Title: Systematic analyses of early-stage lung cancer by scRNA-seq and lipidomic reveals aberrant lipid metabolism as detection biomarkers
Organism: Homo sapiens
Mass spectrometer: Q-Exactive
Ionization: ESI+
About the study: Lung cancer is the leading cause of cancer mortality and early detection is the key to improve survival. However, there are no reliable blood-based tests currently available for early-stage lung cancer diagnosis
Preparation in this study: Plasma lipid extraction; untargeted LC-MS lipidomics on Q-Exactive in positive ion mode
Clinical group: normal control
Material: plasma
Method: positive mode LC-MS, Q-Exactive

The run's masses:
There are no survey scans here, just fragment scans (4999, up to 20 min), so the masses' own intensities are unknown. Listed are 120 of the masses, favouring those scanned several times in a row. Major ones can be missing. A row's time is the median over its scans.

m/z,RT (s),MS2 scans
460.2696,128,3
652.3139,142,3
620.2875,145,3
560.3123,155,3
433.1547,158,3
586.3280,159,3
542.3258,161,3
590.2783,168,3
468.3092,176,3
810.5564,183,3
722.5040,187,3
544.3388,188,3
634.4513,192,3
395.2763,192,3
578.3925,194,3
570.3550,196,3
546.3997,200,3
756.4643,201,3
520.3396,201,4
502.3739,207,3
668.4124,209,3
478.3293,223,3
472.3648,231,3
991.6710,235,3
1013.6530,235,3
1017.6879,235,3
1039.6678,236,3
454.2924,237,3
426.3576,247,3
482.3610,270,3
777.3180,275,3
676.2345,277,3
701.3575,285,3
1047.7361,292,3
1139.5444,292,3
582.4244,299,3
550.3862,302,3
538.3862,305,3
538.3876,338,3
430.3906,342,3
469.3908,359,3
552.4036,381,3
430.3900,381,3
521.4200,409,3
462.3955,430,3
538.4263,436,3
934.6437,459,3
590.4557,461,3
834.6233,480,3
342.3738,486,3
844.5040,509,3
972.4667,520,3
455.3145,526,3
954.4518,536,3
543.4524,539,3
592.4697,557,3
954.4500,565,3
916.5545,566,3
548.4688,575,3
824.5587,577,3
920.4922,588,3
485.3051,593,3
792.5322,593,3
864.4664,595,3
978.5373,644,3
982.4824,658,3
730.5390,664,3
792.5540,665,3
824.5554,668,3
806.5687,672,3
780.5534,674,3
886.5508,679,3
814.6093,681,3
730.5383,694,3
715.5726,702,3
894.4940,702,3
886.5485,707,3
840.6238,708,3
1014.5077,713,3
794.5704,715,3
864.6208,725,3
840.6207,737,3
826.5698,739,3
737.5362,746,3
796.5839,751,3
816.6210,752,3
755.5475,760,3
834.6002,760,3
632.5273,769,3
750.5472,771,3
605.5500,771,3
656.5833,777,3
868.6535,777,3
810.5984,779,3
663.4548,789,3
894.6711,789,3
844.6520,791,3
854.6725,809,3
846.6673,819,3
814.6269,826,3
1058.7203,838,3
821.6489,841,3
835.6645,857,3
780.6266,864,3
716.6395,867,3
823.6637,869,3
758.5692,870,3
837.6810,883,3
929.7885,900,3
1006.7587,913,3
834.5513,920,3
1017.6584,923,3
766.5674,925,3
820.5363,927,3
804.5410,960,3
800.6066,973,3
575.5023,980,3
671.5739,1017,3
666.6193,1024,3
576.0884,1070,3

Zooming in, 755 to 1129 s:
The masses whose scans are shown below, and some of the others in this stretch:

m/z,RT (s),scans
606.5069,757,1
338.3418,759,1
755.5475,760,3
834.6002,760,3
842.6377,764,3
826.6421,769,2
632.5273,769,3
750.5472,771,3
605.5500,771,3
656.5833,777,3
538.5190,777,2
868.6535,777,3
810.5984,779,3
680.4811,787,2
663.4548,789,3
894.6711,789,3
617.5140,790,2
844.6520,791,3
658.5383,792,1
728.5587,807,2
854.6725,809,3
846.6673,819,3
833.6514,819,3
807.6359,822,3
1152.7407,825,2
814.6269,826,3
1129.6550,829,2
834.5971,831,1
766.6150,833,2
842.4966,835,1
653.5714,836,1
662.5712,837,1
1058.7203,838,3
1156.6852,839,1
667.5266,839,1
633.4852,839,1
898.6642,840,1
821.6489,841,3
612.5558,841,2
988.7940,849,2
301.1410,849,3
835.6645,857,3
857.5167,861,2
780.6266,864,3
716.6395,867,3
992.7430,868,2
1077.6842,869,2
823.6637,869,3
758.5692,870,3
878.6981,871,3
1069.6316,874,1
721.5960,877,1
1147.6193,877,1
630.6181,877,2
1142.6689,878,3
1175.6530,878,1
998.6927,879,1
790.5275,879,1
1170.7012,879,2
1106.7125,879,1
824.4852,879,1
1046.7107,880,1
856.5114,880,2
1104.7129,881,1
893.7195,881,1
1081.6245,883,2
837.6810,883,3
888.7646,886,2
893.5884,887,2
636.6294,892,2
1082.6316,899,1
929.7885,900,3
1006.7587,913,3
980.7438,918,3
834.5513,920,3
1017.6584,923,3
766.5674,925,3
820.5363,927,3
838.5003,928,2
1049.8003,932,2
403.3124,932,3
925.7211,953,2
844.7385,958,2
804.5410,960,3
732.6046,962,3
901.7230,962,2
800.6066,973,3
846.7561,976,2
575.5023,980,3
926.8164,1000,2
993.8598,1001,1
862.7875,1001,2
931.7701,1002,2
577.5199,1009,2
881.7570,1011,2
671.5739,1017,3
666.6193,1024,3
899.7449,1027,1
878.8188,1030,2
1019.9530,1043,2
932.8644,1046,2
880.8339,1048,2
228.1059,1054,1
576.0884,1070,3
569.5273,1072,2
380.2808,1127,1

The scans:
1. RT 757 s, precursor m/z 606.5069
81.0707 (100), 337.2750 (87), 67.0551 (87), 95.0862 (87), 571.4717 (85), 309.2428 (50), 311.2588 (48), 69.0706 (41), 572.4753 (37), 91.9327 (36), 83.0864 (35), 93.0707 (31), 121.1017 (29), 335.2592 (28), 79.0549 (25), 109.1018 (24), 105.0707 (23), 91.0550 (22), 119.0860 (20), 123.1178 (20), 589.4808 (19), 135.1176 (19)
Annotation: Composition C37H68NO5+; not identified further. Confidence 1.00. Likely class: Glycerolipids.
Peak formulas, by exact mass: m/z 67.0551 C5H7+; m/z 69.0706 C5H9+; m/z 79.0549 C6H7+; m/z 81.0707 C6H9+; m/z 83.0864 C6H11+; m/z 91.0550 C7H7+; m/z 93.0707 C7H9+; m/z 95.0862 C7H11+; m/z 105.0707 C8H9+; m/z 109.1018 C8H13+; m/z 119.0860 C9H11+; m/z 121.1017 C9H13+; m/z 123.1178 C9H15+; m/z 135.1176 C10H15+; m/z 309.2428 C19H33O3+; m/z 311.2588 C19H35O3+; m/z 335.2592 C21H35O3+; m/z 337.2750 C21H37O3+; m/z 571.4717 C37H63O4+

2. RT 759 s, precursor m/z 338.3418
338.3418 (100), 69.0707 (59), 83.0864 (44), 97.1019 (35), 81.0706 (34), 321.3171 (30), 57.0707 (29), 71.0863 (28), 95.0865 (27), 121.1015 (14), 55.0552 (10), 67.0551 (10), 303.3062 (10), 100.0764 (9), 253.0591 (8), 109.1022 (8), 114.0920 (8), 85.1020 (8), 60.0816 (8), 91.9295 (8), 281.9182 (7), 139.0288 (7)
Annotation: Lipid FA 22:1 amide (C22H43NO, [M+H]+); chains and positions are not fixed. Confidence 0.92.
Peak formulas, by exact mass: m/z 55.0552 C4H7+; m/z 57.0707 C4H9+; m/z 60.0816 C3H10N+; m/z 67.0551 C5H7+; m/z 69.0707 C5H9+; m/z 71.0863 C5H11+; m/z 81.0706 C6H9+; m/z 83.0864 C6H11+; m/z 85.1020 C6H13+; m/z 95.0865 C7H11+; m/z 97.1019 C7H13+; m/z 100.0764 C5H10NO+; m/z 109.1022 C8H13+; m/z 114.0920 C6H12NO+; m/z 121.1015 C9H13+; m/z 303.3062 C22H39+; m/z 321.3171 C22H41O+; m/z 338.3418 precursor

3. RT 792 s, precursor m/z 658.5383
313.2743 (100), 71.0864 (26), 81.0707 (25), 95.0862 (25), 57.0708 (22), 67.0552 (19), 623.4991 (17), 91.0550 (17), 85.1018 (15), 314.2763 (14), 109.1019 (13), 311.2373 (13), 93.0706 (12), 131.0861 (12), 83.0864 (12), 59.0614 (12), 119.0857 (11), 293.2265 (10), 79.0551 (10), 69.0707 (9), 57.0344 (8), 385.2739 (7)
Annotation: Likely formula C41H68O5 ([M+NH4]+, ion C41H72NO5+). Confidence 0.98. Likely class: Glycerolipids.
Peak formulas, by exact mass: m/z 57.0344 C3H5O+; m/z 57.0708 C4H9+; m/z 67.0552 C5H7+; m/z 69.0707 C5H9+; m/z 71.0864 C5H11+; m/z 79.0551 C6H7+; m/z 81.0707 C6H9+; m/z 83.0864 C6H11+; m/z 85.1018 C6H13+; m/z 91.0550 C7H7+; m/z 93.0706 C7H9+; m/z 95.0862 C7H11+; m/z 109.1019 C8H13+; m/z 119.0857 C9H11+; m/z 131.0861 C10H11+; m/z 293.2265 C22H29+; m/z 311.2373 C22H31O+; m/z 313.2743 C19H37O3+; m/z 385.2739 C25H37O3+

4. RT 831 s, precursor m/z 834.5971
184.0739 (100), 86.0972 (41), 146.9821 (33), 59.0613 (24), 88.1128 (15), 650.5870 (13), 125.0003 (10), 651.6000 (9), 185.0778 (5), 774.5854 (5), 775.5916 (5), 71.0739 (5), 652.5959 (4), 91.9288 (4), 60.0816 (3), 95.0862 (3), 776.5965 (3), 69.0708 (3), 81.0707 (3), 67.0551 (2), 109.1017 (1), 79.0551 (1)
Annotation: Lipid PC 40:6 (C48H84NO8P, [M+H]+); chains and positions are not fixed. Confidence 0.93.
Peak formulas, by exact mass: m/z 86.0972 C5H12N+; m/z 88.1128 C5H14N+; m/z 125.0003 C2H6O4P+; m/z 184.0739 C5H15NO4P+; m/z 774.5854 C46H81NO6P+

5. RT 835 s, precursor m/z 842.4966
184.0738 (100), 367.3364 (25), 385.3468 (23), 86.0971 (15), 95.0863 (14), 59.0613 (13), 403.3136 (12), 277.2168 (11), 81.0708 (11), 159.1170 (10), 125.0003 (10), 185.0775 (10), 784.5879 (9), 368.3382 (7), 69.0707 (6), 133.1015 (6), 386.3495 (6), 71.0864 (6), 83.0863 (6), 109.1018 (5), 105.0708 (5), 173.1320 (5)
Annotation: Fragments with one fitting formula: 109.1018 C8H13+, 105.0708 C8H9+, 95.0863 C7H11+, 86.0971 C5H12N+, 83.0863 C6H11+, 81.0708 C6H9+, 71.0864 C5H11+, 69.0707 C5H9+, 59.0613 C2H7N2+.

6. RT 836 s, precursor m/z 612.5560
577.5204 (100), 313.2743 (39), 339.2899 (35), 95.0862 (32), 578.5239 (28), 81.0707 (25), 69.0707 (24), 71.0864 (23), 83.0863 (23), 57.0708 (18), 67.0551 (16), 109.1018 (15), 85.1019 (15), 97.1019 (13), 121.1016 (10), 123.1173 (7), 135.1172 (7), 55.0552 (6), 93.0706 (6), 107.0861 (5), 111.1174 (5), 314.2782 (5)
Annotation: diacylglycerol; DG 16:0_18:1; C37H70O5; [M+NH4]+.
Peak formulas, by exact mass: m/z 55.0552 C4H7+; m/z 57.0708 C4H9+; m/z 67.0551 C5H7+; m/z 69.0707 C5H9+; m/z 71.0864 C5H11+; m/z 81.0707 C6H9+; m/z 83.0863 C6H11+; m/z 85.1019 C6H13+; m/z 93.0706 C7H9+; m/z 95.0862 C7H11+; m/z 97.1019 C7H13+; m/z 107.0861 C8H11+; m/z 109.1018 C8H13+; m/z 111.1174 C8H15+; m/z 121.1016 C9H13+; m/z 123.1173 C9H15+; m/z 135.1172 C10H15+; m/z 313.2743 C19H37O3+; m/z 339.2899 C21H39O3+; m/z 577.5204 C37H69O4+

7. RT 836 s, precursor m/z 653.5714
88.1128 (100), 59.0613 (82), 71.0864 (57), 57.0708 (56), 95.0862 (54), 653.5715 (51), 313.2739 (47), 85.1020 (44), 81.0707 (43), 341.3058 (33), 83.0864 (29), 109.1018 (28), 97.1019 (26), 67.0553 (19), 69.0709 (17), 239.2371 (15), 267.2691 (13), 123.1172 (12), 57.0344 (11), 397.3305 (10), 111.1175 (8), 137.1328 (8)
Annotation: Tentative composition C40H77O6+. Confidence 0.53.
Peak formulas, by exact mass: m/z 57.0344 C3H5O+; m/z 57.0708 C4H9+; m/z 67.0553 C5H7+; m/z 69.0709 C5H9+; m/z 71.0864 C5H11+; m/z 81.0707 C6H9+; m/z 83.0864 C6H11+; m/z 85.1020 C6H13+; m/z 95.0862 C7H11+; m/z 97.1019 C7H13+; m/z 109.1018 C8H13+; m/z 111.1175 C8H15+; m/z 123.1172 C9H15+; m/z 137.1328 C10H17+; m/z 239.2371 C16H31O+; m/z 267.2691 C18H35O+; m/z 313.2739 C19H37O3+; m/z 341.3058 C21H41O3+; m/z 397.3305 C24H45O4+; m/z 653.5715 precursor

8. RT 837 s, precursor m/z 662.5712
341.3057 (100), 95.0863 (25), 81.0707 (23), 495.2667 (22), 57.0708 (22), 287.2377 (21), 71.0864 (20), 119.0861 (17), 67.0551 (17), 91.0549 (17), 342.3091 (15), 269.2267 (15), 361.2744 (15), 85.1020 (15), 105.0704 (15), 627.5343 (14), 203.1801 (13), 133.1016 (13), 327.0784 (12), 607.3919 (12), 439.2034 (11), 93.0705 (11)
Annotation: [M+NH4]+ of DG 18:0_20:4, C41H72O5 (rule-based lipid annotation).
Peak formulas, by exact mass: m/z 57.0708 C4H9+; m/z 67.0551 C5H7+; m/z 71.0864 C5H11+; m/z 81.0707 C6H9+; m/z 85.1020 C6H13+; m/z 91.0549 C7H7+; m/z 93.0705 C7H9+; m/z 95.0863 C7H11+; m/z 105.0704 C8H9+; m/z 119.0861 C9H11+; m/z 133.1016 C10H13+; m/z 203.1801 C15H23+; m/z 269.2267 C20H29+; m/z 287.2377 C20H31O+; m/z 341.3057 C21H41O3+; m/z 361.2744 C23H37O3+; m/z 627.5343 C41H71O4+

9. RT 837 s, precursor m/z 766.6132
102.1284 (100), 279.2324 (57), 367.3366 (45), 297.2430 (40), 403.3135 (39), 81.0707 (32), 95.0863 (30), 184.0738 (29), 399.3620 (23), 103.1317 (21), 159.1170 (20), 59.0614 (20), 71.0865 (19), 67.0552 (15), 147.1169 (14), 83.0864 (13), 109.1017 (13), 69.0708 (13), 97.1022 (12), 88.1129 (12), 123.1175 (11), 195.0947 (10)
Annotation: Fragments with one fitting formula: 123.1175 C9H15+, 109.1017 C8H13+, 102.1284 C6H16N+, 97.1022 C7H13+, 95.0863 C7H11+, 88.1129 C5H14N+, 83.0864 C6H11+, 81.0707 C6H9+, 71.0865 C5H11+, 69.0708 C5H9+, 67.0552 C5H7+, 59.0614 C2H7N2+.

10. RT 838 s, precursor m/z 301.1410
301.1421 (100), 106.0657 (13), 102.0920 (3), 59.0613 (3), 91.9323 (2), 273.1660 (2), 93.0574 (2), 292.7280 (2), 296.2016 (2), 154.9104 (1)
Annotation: Fragments with one fitting formula: 106.0657 C7H8N+, 59.0613 C2H7N2+.

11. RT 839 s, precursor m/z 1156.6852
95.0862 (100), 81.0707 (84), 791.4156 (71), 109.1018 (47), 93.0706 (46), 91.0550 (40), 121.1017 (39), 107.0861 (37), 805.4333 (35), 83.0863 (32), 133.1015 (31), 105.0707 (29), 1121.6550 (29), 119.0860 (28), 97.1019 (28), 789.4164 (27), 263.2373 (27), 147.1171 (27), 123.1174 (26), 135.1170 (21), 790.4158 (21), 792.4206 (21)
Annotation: Losses from the precursor: H2O + NH3 to 1121.6550. Fragments with one fitting formula: 123.1174 C9H15+, 121.1017 C9H13+, 119.0860 C9H11+, 109.1018 C8H13+, 107.0861 C8H11+, 105.0707 C8H9+, 97.1019 C7H13+, 95.0862 C7H11+, 93.0706 C7H9+, 91.0550 C7H7+, 83.0863 C6H11+, 81.0707 C6H9+. Often a marker: 91.0550 (benzyl or tropylium); isomers are possible.

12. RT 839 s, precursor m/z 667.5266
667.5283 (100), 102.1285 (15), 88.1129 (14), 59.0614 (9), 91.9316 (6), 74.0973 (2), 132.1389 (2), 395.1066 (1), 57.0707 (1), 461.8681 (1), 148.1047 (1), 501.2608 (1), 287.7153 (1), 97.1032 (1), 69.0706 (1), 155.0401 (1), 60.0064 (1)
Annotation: Comes out with scan 8, and together they fit one molecule, C41H72O5, as [M+NH4]+ there and [M+Na]+ here. That would make the ion C41H72NaO5+.

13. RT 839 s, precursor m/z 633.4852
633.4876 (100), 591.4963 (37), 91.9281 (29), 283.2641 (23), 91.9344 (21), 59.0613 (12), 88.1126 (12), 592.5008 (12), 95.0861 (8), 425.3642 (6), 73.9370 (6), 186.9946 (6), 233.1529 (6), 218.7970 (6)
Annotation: Appears at about the same time as scan 6, and the two masses fit one molecule, C37H70O5, as [M+NH4]+ there and [M+K]+ here. The ion is then C37H70KO5+.

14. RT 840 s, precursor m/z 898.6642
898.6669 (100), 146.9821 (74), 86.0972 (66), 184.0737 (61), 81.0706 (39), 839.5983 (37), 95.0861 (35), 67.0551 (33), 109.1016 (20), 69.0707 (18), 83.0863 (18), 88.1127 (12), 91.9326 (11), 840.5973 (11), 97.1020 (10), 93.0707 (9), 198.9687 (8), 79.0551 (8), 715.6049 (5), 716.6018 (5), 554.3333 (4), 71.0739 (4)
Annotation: Losses from the precursor: C3H9N to 839.5983. Fragments with one fitting formula: 109.1016 C8H13+, 97.1020 C7H13+, 95.0861 C7H11+, 93.0707 C7H9+, 88.1127 C5H14N+, 86.0972 C5H12N+, 83.0863 C6H11+, 81.0706 C6H9+, 79.0551 C6H7+, 69.0707 C5H9+, 67.0551 C5H7+.

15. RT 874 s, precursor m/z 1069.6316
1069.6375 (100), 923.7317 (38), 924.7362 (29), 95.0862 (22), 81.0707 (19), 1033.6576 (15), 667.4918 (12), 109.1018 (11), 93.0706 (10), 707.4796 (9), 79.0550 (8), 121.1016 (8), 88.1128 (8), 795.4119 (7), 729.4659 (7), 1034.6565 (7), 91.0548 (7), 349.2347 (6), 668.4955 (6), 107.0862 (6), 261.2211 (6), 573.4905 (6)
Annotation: Losses from the precursor: HCl to 1033.6576. Fragments with one fitting formula: 121.1016 C9H13+, 109.1018 C8H13+, 107.0862 C8H11+, 95.0862 C7H11+, 93.0706 C7H9+, 91.0548 C7H7+, 88.1128 C5H14N+, 81.0707 C6H9+, 79.0550 C6H7+. Often a marker: 91.0548 (benzyl or tropylium); isomers are possible.

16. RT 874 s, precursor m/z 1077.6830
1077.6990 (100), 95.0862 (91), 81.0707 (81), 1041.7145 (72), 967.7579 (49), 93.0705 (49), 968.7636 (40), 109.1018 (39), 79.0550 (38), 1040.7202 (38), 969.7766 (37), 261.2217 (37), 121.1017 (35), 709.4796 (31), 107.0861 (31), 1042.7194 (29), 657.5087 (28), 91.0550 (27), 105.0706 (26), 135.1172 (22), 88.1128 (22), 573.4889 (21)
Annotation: Losses from the precursor: HCl to 1041.7145. Fragments with one fitting formula: 121.1017 C9H13+, 109.1018 C8H13+, 107.0861 C8H11+, 105.0706 C8H9+, 95.0862 C7H11+, 93.0705 C7H9+, 91.0550 C7H7+, 88.1128 C5H14N+, 81.0707 C6H9+, 79.0550 C6H7+. Often a marker: 91.0550 (benzyl or tropylium); isomers are possible.

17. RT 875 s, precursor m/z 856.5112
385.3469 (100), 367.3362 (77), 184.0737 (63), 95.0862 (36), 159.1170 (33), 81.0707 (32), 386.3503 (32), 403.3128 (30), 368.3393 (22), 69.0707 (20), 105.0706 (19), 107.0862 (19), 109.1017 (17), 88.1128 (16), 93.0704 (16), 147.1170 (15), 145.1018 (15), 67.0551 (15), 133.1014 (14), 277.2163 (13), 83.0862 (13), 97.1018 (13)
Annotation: Fragments with one fitting formula: 145.1018 C11H13+, 109.1017 C8H13+, 107.0862 C8H11+, 105.0706 C8H9+, 97.1018 C7H13+, 95.0862 C7H11+, 93.0704 C7H9+, 88.1128 C5H14N+, 83.0862 C6H11+, 81.0707 C6H9+, 69.0707 C5H9+, 67.0551 C5H7+.

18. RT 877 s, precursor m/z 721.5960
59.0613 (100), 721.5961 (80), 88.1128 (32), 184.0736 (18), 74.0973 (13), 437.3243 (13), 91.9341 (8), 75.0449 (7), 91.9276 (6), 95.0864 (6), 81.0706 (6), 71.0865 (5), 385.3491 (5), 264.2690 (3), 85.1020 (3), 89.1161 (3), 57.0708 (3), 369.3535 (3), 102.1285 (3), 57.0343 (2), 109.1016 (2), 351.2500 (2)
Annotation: Composition C42H82NaO7+; not identified further. This ion alone may not settle the call. Some main peaks are unassigned, so the spectrum may be mixed.

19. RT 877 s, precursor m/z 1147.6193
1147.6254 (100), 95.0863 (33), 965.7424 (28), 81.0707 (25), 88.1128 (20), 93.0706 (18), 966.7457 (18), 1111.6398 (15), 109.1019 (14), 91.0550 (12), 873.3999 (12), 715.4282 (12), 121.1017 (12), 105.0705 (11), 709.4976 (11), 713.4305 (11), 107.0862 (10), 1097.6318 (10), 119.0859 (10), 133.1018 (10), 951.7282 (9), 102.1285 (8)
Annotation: Fragments with one fitting formula: 133.1018 C10H13+, 121.1017 C9H13+, 119.0859 C9H11+, 109.1019 C8H13+, 107.0862 C8H11+, 105.0705 C8H9+, 102.1285 C6H16N+, 95.0863 C7H11+, 93.0706 C7H9+, 91.0550 C7H7+, 88.1128 C5H14N+, 81.0707 C6H9+. Often a marker: 91.0550 (benzyl or tropylium); isomers are possible.

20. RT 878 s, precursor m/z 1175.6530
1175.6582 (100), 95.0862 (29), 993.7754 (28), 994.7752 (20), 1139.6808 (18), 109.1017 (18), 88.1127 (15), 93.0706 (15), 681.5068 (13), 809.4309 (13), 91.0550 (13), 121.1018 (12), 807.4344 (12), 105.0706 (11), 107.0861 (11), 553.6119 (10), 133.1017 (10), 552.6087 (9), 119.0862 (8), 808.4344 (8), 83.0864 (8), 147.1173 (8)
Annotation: Losses from the precursor: HCl to 1139.6808. Fragments with one fitting formula: 133.1017 C10H13+, 121.1018 C9H13+, 119.0862 C9H11+, 109.1017 C8H13+, 107.0861 C8H11+, 105.0706 C8H9+, 95.0862 C7H11+, 93.0706 C7H9+, 91.0550 C7H7+, 88.1127 C5H14N+, 83.0864 C6H11+. Often a marker: 91.0550 (benzyl or tropylium); isomers are possible.

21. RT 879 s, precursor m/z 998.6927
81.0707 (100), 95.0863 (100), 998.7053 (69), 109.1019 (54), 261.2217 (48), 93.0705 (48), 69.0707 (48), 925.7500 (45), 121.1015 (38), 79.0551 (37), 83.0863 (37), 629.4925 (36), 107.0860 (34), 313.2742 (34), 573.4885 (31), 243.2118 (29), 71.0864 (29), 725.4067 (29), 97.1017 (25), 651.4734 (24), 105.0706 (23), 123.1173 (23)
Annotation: Fragments with one fitting formula: 123.1173 C9H15+, 121.1015 C9H13+, 109.1019 C8H13+, 107.0860 C8H11+, 105.0706 C8H9+, 97.1017 C7H13+, 95.0863 C7H11+, 93.0705 C7H9+, 83.0863 C6H11+, 81.0707 C6H9+, 79.0551 C6H7+, 71.0864 C5H11+, 69.0707 C5H9+.

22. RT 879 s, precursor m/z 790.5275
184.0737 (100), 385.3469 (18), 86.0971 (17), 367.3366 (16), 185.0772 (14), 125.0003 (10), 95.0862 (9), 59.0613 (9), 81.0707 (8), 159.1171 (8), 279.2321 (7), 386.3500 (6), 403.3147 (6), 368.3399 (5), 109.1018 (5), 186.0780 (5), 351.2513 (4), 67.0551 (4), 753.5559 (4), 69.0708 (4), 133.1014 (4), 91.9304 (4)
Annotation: Tentative composition C41H77NO11P+. Confidence 0.76.
Peak formulas, by exact mass: m/z 67.0551 C5H7+; m/z 81.0707 C6H9+; m/z 86.0971 C5H12N+; m/z 95.0862 C7H11+; m/z 109.1018 C8H13+; m/z 125.0003 C2H6O4P+; m/z 159.1171 C12H15+; m/z 184.0737 C5H15NO4P+; m/z 279.2321 C18H31O2+; m/z 367.3366 C27H43+; m/z 385.3469 C27H45O+
Structure candidates for C41H77NO11P [M+H]+, most likely first: CCCCCCCCCCCCCCC(=O)OCC(COP(=O)(O)OCC[N+](C)(C)C)OC(=O)CC=CCC1C(O)CC(O)C1C=CC(O)CCCCC: 0.10; CCCCCCCCCCCCCCC(=O)OC(COC(=O)CC=CCC1C(O)CC(O)C1C=CC(O)CCCCC)COP(=O)(O)OCC[N+](C)(C)C: 0.08; CCCCCCCCCCCCCCCC(=O)OCC(COP(=O)(O)OCC[N+](C)(C)C)OC(=O)CCCCCCCC(C=CC=O)OC1CCCCO1: 0.05; none of these: 0.77

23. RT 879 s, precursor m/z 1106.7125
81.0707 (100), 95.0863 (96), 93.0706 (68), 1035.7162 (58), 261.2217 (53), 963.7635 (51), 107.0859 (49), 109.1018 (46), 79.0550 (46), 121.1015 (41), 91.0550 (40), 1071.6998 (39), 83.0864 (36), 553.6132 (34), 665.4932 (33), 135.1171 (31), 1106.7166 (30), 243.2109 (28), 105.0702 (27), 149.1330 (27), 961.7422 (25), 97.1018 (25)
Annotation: Fragments with one fitting formula: 149.1330 C11H17+, 121.1015 C9H13+, 109.1018 C8H13+, 107.0859 C8H11+, 105.0702 C8H9+, 97.1018 C7H13+, 95.0863 C7H11+, 93.0706 C7H9+, 91.0550 C7H7+, 83.0864 C6H11+, 81.0707 C6H9+, 79.0550 C6H7+. Often a marker: 91.0550 (benzyl or tropylium); isomers are possible.

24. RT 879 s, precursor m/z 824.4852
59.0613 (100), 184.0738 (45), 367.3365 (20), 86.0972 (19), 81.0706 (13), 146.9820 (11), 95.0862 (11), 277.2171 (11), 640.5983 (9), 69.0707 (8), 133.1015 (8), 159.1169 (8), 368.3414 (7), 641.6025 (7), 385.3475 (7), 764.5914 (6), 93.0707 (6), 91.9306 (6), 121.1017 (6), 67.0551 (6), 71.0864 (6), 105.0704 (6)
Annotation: Fragments with one fitting formula: 121.1017 C9H13+, 105.0704 C8H9+, 95.0862 C7H11+, 93.0707 C7H9+, 86.0972 C5H12N+, 81.0706 C6H9+, 71.0864 C5H11+, 69.0707 C5H9+, 67.0551 C5H7+, 59.0613 C2H7N2+.

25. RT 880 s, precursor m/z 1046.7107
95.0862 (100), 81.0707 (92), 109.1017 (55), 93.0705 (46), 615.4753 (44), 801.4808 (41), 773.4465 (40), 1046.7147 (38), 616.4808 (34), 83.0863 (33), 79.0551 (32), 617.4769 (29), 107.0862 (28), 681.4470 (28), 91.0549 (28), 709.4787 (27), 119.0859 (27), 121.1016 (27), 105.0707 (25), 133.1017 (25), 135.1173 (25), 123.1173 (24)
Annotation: Fragments with one fitting formula: 135.1173 C10H15+, 133.1017 C10H13+, 123.1173 C9H15+, 121.1016 C9H13+, 119.0859 C9H11+, 109.1017 C8H13+, 107.0862 C8H11+, 105.0707 C8H9+, 95.0862 C7H11+, 93.0705 C7H9+, 91.0549 C7H7+, 83.0863 C6H11+, 81.0707 C6H9+, 79.0551 C6H7+. Often a marker: 91.0549 (benzyl or tropylium); isomers are possible.

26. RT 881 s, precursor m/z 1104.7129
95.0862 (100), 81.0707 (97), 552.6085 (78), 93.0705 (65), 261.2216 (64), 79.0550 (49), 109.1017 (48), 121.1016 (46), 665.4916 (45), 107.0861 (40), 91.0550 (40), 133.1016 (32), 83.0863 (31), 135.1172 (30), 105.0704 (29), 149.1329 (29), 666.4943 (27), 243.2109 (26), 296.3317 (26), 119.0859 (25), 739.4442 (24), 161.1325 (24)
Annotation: Fragments with one fitting formula: 133.1016 C10H13+, 121.1016 C9H13+, 119.0859 C9H11+, 109.1017 C8H13+, 107.0861 C8H11+, 105.0704 C8H9+, 95.0862 C7H11+, 93.0705 C7H9+, 91.0550 C7H7+, 83.0863 C6H11+, 81.0707 C6H9+, 79.0550 C6H7+. Often a marker: 91.0550 (benzyl or tropylium); isomers are possible.

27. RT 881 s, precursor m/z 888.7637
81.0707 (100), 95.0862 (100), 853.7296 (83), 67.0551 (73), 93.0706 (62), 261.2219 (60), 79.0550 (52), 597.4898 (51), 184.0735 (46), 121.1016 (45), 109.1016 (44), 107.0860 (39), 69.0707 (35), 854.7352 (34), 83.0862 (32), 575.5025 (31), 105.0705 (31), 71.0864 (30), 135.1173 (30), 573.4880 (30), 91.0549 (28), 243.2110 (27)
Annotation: Losses from the precursor: H2O + NH3 to 853.7296. Fragments with one fitting formula: 135.1173 C10H15+, 121.1016 C9H13+, 109.1016 C8H13+, 107.0860 C8H11+, 105.0705 C8H9+, 95.0862 C7H11+, 93.0706 C7H9+, 91.0549 C7H7+, 83.0862 C6H11+, 81.0707 C6H9+, 79.0550 C6H7+, 71.0864 C5H11+, 69.0707 C5H9+, 67.0551 C5H7+. Often a marker: 91.0549 (benzyl or tropylium); isomers are possible.

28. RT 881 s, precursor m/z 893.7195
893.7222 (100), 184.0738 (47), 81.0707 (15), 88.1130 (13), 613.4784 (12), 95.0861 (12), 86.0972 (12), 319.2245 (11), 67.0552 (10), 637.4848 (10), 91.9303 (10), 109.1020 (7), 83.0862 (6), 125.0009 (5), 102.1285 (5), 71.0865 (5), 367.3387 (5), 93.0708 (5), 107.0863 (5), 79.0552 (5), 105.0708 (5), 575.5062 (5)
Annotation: Fragments with one fitting formula: 109.1020 C8H13+, 107.0863 C8H11+, 105.0708 C8H9+, 102.1285 C6H16N+, 95.0861 C7H11+, 93.0708 C7H9+, 88.1130 C5H14N+, 86.0972 C5H12N+, 83.0862 C6H11+, 81.0707 C6H9+, 79.0552 C6H7+, 71.0865 C5H11+, 67.0552 C5H7+.

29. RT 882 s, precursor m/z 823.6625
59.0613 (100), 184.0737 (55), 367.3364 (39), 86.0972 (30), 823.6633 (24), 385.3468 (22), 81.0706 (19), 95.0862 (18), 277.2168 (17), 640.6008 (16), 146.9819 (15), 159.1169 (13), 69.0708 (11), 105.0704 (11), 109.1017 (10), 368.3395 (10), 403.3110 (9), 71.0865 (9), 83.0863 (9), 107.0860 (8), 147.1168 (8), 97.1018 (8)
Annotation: Tentative composition C46H93N2NaO6P+. Confidence 0.66.
Peak formulas, by exact mass: m/z 59.0613 C2H7N2+; m/z 69.0708 C5H9+; m/z 71.0865 C5H11+; m/z 81.0706 C6H9+; m/z 83.0863 C6H11+; m/z 86.0972 C5H12N+; m/z 95.0862 C7H11+; m/z 97.1018 C7H13+; m/z 105.0704 C8H9+; m/z 107.0860 C8H11+; m/z 109.1017 C8H13+; m/z 147.1168 C11H15+; m/z 159.1169 C12H15+; m/z 823.6633 precursor

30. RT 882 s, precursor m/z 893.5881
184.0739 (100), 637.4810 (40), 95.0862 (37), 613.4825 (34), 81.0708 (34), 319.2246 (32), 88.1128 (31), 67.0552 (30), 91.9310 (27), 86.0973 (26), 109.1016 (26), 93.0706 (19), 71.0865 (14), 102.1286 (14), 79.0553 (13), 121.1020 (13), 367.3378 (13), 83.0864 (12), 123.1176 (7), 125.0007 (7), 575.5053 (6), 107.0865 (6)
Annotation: Fragments with one fitting formula: 123.1176 C9H15+, 121.1020 C9H13+, 109.1016 C8H13+, 107.0865 C8H11+, 102.1286 C6H16N+, 95.0862 C7H11+, 93.0706 C7H9+, 88.1128 C5H14N+, 86.0973 C5H12N+, 83.0864 C6H11+, 81.0708 C6H9+, 79.0553 C6H7+, 71.0865 C5H11+, 67.0552 C5H7+.

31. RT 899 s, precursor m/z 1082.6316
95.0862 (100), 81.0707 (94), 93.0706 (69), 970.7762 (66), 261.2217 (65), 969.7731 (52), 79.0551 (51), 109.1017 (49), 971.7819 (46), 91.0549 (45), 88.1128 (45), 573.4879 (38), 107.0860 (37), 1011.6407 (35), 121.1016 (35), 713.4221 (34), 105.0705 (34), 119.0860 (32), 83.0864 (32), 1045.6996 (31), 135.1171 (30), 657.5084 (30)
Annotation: Fragments with one fitting formula: 121.1016 C9H13+, 119.0860 C9H11+, 109.1017 C8H13+, 107.0860 C8H11+, 105.0705 C8H9+, 95.0862 C7H11+, 93.0706 C7H9+, 91.0549 C7H7+, 88.1128 C5H14N+, 83.0864 C6H11+, 81.0707 C6H9+, 79.0551 C6H7+. Often a marker: 91.0549 (benzyl or tropylium); isomers are possible.

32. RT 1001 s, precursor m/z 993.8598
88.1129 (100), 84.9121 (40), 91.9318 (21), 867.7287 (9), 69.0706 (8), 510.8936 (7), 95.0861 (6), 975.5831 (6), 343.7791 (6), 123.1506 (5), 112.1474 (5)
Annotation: Composition C63H113N2O6+; not identified further. This ion alone may not settle the call. Confidence 0.98.
Peak formulas, by exact mass: m/z 69.0706 C5H9+; m/z 88.1129 C5H14N+; m/z 95.0861 C7H11+; m/z 867.7287 C54H95N2O6+

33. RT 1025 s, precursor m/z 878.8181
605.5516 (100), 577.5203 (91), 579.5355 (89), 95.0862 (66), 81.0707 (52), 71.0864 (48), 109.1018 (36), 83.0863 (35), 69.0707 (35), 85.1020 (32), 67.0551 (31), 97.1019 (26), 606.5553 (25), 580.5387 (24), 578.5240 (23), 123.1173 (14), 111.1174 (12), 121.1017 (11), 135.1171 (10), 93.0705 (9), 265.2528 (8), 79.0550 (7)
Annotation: triacylglycerol; TG 52:1; C55H104O6; [M+NH4]+.
Peak formulas, by exact mass: m/z 67.0551 C5H7+; m/z 69.0707 C5H9+; m/z 71.0864 C5H11+; m/z 79.0550 C6H7+; m/z 81.0707 C6H9+; m/z 83.0863 C6H11+; m/z 85.1020 C6H13+; m/z 93.0705 C7H9+; m/z 95.0862 C7H11+; m/z 97.1019 C7H13+; m/z 109.1018 C8H13+; m/z 111.1174 C8H15+; m/z 121.1017 C9H13+; m/z 123.1173 C9H15+; m/z 135.1171 C10H15+; m/z 265.2528 C18H33O+; m/z 577.5203 C37H69O4+; m/z 579.5355 C37H71O4+; m/z 605.5516 C39H73O4+

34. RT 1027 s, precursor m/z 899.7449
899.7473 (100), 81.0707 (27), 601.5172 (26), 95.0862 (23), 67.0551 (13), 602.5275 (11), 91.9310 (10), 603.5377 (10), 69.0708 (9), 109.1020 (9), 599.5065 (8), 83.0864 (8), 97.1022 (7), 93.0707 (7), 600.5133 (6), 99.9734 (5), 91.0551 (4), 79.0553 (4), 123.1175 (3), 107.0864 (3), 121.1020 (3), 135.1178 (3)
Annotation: Comes out with scan 33, and together they fit one molecule, C55H104O6, as [M+NH4]+ there and [M+K]+ here. That would make the ion C55H104KO6+.
Peak formulas, by exact mass: m/z 67.0551 C5H7+; m/z 69.0708 C5H9+; m/z 79.0553 C6H7+; m/z 81.0707 C6H9+; m/z 83.0864 C6H11+; m/z 91.0551 C7H7+; m/z 93.0707 C7H9+; m/z 95.0862 C7H11+; m/z 97.1022 C7H13+; m/z 107.0864 C8H11+; m/z 109.1020 C8H13+; m/z 121.1020 C9H13+; m/z 123.1175 C9H15+; m/z 135.1178 C10H15+; m/z 603.5377 C39H71O4+; m/z 899.7473 precursor

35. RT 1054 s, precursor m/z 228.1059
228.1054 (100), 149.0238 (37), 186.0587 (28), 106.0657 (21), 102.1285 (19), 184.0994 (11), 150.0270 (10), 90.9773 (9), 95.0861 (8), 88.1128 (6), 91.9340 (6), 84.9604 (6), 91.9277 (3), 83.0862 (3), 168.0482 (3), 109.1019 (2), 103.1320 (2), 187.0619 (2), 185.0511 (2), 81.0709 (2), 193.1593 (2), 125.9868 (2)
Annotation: Tentative composition C11H18NO2S+. This spectrum alone may not be enough to confirm it.

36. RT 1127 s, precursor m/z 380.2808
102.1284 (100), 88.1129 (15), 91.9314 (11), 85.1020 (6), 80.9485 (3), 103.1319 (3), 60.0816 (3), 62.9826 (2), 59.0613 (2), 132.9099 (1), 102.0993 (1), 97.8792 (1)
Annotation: Ranked ion formulas (unconfirmed): C22H38NO4+ 0.48. Fragments with one fitting formula: 102.1284 C6H16N+, 88.1129 C5H14N+, 85.1020 C6H13+.

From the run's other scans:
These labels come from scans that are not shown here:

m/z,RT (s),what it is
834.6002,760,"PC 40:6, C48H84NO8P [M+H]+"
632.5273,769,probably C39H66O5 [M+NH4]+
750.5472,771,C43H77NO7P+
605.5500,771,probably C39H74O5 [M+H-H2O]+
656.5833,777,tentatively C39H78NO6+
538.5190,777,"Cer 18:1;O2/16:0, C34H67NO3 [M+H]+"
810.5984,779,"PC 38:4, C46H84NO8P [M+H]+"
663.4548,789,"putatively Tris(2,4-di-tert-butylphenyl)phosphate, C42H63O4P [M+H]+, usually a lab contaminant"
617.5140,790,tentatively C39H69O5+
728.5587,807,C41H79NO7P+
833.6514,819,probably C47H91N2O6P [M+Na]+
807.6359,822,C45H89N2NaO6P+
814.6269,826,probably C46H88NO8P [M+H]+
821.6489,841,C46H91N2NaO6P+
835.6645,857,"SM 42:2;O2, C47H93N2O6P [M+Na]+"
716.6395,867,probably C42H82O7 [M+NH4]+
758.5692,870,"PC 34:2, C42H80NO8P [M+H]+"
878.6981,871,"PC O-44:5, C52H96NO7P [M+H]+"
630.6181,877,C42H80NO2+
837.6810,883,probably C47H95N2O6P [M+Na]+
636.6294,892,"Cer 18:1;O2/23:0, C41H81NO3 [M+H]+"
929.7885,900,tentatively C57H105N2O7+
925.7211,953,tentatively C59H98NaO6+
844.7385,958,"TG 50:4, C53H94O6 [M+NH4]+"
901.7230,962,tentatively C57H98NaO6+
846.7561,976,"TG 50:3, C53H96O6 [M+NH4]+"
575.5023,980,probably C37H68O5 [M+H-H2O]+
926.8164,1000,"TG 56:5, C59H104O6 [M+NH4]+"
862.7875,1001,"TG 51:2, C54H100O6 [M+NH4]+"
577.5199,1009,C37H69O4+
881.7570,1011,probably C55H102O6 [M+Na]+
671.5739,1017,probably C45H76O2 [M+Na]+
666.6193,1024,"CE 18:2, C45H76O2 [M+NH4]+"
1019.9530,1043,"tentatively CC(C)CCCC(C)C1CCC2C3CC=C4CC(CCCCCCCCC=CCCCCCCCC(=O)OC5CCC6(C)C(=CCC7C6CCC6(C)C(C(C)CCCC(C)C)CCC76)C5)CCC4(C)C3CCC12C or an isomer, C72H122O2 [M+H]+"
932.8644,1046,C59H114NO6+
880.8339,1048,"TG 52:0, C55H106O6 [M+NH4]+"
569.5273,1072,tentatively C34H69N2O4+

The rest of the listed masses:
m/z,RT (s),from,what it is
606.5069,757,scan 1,C37H68NO5+
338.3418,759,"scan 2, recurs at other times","FA 22:1 amide, C22H43NO [M+H]+, usually a lab contaminant (perhaps background, or a peak's tail)"
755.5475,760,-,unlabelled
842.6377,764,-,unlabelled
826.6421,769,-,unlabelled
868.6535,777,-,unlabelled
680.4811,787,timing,"probably [M+NH4]+ of the molecule that gives 663.4548 (putatively Tris(2,4-di-tert-butylphenyl)phosphate), usually a lab contaminant"
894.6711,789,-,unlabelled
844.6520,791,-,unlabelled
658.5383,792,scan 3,probably C41H68O5 [M+NH4]+
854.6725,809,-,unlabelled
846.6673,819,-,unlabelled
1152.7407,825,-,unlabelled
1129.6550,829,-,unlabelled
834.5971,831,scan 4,"PC 40:6, C48H84NO8P [M+H]+"
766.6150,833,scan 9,unlabelled
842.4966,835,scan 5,unlabelled
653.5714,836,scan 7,tentatively C40H77O6+
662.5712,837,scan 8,"DG 18:0_20:4, C41H72O5 [M+NH4]+"
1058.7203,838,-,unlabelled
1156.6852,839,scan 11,unlabelled
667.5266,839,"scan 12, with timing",probably [M+Na]+ of the molecule that gives 662.5712 (DG 18:0_20:4)
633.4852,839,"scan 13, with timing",probably [M+K]+ of the molecule that gives 612.5558 (DG 16:0_18:1)
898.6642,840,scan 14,unlabelled
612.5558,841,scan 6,"DG 16:0_18:1, C37H70O5 [M+NH4]+"
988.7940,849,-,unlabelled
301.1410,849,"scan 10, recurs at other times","unlabelled (perhaps background, or a peak's tail)"
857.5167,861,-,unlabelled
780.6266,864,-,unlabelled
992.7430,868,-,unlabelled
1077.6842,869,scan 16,unlabelled
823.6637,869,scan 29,tentatively C46H93N2NaO6P+
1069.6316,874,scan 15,unlabelled
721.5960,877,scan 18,probably C42H82NaO7+ (the spectrum may be mixed)
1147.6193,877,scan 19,unlabelled
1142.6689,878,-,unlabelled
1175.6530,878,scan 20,unlabelled
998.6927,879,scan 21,unlabelled
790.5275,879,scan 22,tentatively C41H77NO11P+
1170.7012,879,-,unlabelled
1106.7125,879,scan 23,unlabelled
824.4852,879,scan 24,unlabelled
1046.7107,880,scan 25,unlabelled
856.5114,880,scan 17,unlabelled
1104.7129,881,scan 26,unlabelled
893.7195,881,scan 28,unlabelled
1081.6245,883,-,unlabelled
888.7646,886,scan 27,unlabelled
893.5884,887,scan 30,unlabelled
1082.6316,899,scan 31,unlabelled
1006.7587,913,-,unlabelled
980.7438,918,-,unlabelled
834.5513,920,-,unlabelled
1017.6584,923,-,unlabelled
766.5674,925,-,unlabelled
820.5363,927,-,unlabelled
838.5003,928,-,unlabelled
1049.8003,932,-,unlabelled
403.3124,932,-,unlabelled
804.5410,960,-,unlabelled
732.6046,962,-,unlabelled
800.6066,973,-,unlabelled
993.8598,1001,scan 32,probably C63H113N2O6+
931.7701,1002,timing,probably [M+Na]+ of the molecule that gives 926.8164 (TG 56:5)
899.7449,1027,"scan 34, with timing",probably [M+K]+ of the molecule that gives 878.8188 (TG 52:1)
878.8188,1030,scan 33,"TG 52:1, C55H104O6 [M+NH4]+"
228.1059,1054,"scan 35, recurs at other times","tentatively C11H18NO2S+ (perhaps background, or a peak's tail)"
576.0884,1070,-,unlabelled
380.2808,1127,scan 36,unlabelled

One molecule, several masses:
- At 789 s, 2 masses probably come from one molecule, putatively Tris(2,4-di-tert-butylphenyl)phosphate (C42H63O4P), usually a lab contaminant: 663.4548 [M+H]+ and 680.4811 [M+NH4]+.
- At 837 s, 2 masses probably come from one molecule, DG 18:0_20:4 (C41H72O5): 662.5712 [M+NH4]+ and 667.5266 [M+Na]+.
- At 841 s, 2 masses probably come from one molecule, DG 16:0_18:1 (C37H70O5): 612.5558 [M+NH4]+ and 633.4852 [M+K]+.
- At 1000 s, 2 masses probably come from one molecule, TG 56:5 (C59H104O6): 926.8164 [M+NH4]+ and 931.7701 [M+Na]+.
- At 1030 s, 2 masses probably come from one molecule, TG 52:1 (C55H104O6): 878.8188 [M+NH4]+ and 899.7449 [M+K]+.